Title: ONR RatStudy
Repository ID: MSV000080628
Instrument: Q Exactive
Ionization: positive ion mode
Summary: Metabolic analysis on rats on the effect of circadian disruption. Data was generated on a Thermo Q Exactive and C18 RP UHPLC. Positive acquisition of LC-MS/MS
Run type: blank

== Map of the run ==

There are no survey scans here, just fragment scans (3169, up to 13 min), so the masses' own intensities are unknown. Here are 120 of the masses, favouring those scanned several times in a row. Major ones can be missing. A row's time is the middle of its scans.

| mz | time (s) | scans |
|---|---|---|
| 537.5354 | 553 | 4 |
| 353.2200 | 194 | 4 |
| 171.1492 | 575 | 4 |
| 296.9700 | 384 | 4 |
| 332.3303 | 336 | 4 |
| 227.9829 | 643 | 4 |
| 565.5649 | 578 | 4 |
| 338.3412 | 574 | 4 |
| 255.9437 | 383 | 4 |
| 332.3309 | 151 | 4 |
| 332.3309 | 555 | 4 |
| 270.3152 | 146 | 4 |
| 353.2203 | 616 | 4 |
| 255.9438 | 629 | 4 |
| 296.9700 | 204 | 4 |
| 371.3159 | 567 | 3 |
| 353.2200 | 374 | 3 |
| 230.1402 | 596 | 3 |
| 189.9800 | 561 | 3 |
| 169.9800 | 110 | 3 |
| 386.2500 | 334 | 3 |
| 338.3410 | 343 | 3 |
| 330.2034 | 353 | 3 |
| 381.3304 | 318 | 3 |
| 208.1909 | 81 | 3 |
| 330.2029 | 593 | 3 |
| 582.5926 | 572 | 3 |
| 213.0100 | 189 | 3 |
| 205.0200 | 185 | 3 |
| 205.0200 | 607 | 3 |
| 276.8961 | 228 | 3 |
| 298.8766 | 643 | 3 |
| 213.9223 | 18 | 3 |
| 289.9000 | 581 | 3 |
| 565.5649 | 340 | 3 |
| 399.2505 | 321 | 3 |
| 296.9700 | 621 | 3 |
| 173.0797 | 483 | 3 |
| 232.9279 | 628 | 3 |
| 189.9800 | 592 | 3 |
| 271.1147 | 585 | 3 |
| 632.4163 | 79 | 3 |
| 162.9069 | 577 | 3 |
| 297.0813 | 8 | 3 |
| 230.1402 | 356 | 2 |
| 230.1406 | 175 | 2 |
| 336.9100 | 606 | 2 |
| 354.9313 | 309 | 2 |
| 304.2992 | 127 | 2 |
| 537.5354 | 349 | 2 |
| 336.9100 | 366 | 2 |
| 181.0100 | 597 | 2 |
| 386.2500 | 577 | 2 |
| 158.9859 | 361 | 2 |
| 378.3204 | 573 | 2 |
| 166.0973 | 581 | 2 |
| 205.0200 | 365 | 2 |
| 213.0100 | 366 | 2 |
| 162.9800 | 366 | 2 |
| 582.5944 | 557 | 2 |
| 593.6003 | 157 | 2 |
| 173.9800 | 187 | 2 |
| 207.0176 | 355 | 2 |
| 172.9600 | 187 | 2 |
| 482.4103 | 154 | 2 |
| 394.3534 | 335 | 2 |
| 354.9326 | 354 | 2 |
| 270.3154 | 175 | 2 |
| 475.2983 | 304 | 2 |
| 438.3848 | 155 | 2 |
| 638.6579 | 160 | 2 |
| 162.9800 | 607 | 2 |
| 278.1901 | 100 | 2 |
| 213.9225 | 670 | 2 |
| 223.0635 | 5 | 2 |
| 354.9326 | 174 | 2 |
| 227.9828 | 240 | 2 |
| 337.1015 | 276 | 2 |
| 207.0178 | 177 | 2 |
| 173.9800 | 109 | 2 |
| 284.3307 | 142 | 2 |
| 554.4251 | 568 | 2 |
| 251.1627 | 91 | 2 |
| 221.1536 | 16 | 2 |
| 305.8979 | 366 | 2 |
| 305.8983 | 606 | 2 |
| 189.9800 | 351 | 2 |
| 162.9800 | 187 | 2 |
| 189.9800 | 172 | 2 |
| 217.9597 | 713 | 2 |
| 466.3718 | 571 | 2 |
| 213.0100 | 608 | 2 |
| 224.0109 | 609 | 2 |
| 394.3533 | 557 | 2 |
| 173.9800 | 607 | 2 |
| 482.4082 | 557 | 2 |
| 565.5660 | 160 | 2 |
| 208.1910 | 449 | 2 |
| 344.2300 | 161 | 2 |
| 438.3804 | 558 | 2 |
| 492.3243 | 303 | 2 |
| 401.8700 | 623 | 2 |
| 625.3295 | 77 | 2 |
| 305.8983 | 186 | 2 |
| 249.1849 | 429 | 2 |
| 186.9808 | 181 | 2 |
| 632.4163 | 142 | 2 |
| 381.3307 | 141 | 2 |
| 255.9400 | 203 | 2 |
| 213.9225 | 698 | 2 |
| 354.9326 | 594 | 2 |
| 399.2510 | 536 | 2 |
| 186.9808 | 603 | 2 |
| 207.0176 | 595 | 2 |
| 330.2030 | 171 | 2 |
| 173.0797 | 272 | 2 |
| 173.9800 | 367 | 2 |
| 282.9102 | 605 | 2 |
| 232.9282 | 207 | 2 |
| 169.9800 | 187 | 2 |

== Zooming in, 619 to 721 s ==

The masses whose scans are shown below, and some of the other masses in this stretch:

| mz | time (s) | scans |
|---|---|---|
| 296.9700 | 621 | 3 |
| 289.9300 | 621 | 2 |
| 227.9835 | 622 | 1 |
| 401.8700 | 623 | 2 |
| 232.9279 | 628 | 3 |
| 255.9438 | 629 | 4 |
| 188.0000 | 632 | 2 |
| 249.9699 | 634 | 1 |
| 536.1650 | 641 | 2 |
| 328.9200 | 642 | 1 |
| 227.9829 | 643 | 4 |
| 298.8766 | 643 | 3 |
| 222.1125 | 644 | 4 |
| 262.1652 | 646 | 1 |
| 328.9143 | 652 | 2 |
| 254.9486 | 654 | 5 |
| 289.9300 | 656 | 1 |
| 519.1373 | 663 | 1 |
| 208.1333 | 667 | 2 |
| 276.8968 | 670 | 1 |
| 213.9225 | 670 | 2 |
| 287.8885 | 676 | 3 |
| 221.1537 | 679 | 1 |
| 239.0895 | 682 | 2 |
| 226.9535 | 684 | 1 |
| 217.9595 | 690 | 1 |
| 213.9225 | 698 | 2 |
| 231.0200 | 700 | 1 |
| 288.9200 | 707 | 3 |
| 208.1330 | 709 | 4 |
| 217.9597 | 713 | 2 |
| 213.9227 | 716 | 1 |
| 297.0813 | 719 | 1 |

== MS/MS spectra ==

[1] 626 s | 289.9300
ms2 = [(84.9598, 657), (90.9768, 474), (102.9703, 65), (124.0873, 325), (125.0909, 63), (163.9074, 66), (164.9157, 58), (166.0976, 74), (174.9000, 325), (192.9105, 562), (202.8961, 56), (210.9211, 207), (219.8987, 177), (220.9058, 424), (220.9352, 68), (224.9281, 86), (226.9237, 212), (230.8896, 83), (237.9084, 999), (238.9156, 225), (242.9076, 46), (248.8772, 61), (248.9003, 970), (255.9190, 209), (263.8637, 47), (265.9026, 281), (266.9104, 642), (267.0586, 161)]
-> Likely inorganic or metal-containing ion.

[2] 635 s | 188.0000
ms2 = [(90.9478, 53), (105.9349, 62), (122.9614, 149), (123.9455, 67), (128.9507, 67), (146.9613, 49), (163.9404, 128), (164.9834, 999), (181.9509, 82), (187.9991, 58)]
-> Likely inorganic or metal-containing ion.

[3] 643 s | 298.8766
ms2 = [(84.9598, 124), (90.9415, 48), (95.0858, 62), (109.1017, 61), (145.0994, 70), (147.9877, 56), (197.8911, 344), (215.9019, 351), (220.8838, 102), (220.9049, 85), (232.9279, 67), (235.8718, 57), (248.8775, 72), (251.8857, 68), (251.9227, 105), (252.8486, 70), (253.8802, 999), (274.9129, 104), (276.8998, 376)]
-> Likely inorganic or metal-containing ion.

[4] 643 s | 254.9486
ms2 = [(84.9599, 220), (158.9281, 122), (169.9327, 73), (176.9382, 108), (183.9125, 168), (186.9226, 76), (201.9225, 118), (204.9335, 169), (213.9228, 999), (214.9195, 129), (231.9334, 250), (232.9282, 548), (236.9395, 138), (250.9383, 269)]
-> Likely inorganic or metal-containing ion.

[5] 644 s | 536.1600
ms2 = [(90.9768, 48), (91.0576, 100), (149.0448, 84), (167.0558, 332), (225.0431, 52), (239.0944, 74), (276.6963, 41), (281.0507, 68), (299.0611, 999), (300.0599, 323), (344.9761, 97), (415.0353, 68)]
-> Likely siloxane background ion.

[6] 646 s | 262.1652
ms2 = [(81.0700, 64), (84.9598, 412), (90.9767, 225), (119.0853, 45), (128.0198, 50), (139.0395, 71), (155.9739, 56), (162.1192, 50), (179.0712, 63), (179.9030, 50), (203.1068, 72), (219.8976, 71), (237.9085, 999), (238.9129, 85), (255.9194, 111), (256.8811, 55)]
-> Ion formula probably C12H24NO5+. This spectrum alone may not be enough to confirm it. Much of the strong signal is not assigned to this ion.

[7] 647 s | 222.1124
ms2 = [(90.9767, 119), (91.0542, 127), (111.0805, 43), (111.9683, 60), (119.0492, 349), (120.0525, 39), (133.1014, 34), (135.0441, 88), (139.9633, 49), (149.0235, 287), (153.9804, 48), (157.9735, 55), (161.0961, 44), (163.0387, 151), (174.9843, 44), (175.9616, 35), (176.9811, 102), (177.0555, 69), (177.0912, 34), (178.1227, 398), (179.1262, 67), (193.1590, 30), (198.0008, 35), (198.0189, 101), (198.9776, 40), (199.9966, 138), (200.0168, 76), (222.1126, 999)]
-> Ion formula probably C12H16NO3+.
Annotated peaks:
222.1126 C12H16NO3+ precursor
178.1227 C11H16NO+
177.0912 C11H13O2+
177.0555 C10H9O3+
163.0387 C9H7O3+
161.0961 C11H13O+
149.0235 C8H5O3+
135.0441 C8H7O2+
133.1014 C10H13+
119.0492 C8H7O+
111.0805 C7H11O+
91.0542 C7H7+

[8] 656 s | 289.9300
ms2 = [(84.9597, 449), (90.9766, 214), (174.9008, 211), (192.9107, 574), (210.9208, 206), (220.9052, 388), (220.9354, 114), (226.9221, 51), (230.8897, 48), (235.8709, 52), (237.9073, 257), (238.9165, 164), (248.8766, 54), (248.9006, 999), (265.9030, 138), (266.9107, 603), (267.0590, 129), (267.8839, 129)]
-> Likely inorganic or metal-containing ion.

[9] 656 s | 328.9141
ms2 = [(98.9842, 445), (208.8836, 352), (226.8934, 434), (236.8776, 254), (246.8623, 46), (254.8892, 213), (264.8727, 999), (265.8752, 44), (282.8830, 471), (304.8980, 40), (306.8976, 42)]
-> Likely inorganic or metal-containing ion.

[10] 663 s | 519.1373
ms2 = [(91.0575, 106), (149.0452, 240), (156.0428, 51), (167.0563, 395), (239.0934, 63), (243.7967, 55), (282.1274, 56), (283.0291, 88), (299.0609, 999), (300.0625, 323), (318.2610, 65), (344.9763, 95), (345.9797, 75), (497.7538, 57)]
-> Likely siloxane background ion.

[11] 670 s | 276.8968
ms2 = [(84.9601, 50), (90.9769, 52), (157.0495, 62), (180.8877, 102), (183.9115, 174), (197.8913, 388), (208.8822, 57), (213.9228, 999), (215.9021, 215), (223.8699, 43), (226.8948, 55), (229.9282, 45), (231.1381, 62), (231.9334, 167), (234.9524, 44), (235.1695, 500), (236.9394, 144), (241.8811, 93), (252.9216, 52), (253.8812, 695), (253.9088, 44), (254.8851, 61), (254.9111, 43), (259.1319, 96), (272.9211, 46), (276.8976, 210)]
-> Likely inorganic or metal-containing ion.

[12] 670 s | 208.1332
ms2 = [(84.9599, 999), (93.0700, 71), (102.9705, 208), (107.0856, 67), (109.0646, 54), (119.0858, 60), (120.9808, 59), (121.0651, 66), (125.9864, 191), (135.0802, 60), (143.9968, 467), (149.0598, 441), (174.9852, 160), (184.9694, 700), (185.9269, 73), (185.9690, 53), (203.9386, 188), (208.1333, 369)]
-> Ion formula probably C12H18NO2+. This spectrum alone may not be enough to confirm it. Much of the strong signal is not assigned to this ion.

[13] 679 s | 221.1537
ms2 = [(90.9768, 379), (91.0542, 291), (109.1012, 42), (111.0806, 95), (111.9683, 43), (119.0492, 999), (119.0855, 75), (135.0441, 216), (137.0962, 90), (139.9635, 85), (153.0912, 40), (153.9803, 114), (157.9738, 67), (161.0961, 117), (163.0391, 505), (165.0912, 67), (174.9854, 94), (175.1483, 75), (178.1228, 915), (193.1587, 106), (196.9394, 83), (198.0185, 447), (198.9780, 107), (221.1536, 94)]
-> Likely formula C14H20O2 ([M+H]+, ion C14H21O2+). Much of the strong signal is not assigned to this ion.

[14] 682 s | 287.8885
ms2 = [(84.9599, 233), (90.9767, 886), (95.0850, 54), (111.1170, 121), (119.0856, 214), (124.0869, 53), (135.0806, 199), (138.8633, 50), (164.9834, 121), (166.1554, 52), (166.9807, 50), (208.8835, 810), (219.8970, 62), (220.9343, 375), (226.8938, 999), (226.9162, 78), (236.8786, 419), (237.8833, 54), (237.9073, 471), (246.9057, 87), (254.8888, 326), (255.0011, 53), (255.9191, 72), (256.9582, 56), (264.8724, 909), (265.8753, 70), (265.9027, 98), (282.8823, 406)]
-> Likely inorganic or metal-containing ion.

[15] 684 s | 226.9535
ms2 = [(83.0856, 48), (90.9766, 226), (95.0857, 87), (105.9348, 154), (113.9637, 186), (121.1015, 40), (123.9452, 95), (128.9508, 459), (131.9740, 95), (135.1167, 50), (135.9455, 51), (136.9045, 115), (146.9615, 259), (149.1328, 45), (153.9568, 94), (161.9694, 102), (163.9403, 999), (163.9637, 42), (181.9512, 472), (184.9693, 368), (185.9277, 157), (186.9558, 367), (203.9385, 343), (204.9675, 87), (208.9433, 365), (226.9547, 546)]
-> Likely salt cluster ion.

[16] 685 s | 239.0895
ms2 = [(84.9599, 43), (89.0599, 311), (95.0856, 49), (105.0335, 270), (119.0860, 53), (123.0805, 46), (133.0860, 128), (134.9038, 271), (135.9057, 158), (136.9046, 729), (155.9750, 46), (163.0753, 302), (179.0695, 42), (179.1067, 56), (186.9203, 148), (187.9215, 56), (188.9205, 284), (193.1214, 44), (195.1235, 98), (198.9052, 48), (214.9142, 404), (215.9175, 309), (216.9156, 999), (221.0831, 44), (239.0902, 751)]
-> Ion formula probably C10H16NaO5+. This ion alone may not settle the call. Much of the strong signal is not assigned to this ion.

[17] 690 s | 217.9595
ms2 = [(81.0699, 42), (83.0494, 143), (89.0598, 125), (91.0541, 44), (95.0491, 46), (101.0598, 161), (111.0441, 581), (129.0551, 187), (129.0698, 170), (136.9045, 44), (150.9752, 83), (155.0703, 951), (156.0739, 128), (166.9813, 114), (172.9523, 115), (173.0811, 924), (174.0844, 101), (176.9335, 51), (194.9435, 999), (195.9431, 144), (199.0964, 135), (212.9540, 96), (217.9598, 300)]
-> No annotation.

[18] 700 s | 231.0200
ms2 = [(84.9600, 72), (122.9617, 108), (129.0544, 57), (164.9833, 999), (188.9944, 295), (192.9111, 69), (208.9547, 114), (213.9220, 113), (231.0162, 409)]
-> Likely inorganic or metal-containing ion.

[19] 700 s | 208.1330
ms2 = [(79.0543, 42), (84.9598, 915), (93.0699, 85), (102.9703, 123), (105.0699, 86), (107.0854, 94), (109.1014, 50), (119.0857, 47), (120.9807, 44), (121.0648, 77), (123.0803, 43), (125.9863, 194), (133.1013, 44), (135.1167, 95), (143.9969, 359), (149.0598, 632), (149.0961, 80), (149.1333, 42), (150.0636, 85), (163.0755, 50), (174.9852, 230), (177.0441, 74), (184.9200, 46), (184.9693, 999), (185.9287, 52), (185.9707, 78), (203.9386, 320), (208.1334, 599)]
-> Ion formula probably C12H18NO2+. This spectrum alone may not be enough to confirm it. Much of the strong signal is not assigned to this ion.

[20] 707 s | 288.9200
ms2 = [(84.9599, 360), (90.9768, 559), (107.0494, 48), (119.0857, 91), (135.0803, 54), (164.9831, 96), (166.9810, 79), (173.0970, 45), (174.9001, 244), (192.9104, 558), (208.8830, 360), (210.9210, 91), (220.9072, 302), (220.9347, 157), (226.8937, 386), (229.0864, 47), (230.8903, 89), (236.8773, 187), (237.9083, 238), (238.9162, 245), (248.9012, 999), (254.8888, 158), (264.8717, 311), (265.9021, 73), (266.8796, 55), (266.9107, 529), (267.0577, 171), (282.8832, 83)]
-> Likely inorganic or metal-containing ion.

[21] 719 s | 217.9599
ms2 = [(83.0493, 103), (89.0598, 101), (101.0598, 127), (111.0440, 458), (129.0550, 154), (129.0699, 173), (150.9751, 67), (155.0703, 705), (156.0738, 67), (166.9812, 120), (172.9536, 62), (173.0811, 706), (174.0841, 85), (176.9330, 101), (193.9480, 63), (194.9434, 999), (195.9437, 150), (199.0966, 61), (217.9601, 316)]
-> No annotation.

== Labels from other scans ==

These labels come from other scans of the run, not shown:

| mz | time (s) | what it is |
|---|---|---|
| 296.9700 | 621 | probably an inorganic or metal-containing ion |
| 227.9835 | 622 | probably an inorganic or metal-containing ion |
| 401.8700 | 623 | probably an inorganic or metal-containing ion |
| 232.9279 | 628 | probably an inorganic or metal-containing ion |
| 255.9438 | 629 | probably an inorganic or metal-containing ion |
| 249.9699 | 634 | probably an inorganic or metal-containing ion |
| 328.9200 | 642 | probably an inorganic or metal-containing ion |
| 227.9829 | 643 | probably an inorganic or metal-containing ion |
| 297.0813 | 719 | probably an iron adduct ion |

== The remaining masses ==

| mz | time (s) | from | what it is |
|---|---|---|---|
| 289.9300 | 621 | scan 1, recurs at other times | probably an inorganic or metal-containing ion (perhaps background, or a peak's tail) |
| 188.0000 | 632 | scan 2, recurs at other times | probably an inorganic or metal-containing ion (perhaps background, or a peak's tail) |
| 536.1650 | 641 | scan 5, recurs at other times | probably a siloxane background ion (perhaps background, or a peak's tail) |
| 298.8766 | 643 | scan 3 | probably an inorganic or metal-containing ion |
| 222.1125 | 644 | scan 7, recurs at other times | tentatively C12H16NO3+ (perhaps background, or a peak's tail) |
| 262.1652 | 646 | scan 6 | tentatively C12H24NO5+ (the spectrum may be mixed) |
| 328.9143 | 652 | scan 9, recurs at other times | probably an inorganic or metal-containing ion (perhaps background, or a peak's tail) |
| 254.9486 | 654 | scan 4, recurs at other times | probably an inorganic or metal-containing ion (perhaps background, or a peak's tail) |
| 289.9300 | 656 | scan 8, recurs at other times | probably an inorganic or metal-containing ion (perhaps background, or a peak's tail) |
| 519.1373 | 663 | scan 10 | probably a siloxane background ion |
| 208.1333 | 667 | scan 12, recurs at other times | tentatively C12H18NO2+ (the spectrum may be mixed) (perhaps background, or a peak's tail) |
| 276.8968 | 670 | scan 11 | probably an inorganic or metal-containing ion |
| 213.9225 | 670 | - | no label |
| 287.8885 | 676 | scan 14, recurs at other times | probably an inorganic or metal-containing ion (perhaps background, or a peak's tail) |
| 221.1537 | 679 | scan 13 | probably C14H20O2 [M+H]+ (the spectrum may be mixed) |
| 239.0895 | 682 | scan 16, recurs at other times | tentatively C10H16NaO5+ (the spectrum may be mixed) (perhaps background, or a peak's tail) |
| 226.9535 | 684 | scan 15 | probably a salt cluster ion |
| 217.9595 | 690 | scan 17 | no label |
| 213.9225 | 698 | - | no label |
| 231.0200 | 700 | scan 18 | probably an inorganic or metal-containing ion |
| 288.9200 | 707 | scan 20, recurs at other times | probably an inorganic or metal-containing ion (perhaps background, or a peak's tail) |
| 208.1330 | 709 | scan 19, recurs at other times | tentatively C12H18NO2+ (the spectrum may be mixed) (perhaps background, or a peak's tail) |
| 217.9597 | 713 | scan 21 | no label |
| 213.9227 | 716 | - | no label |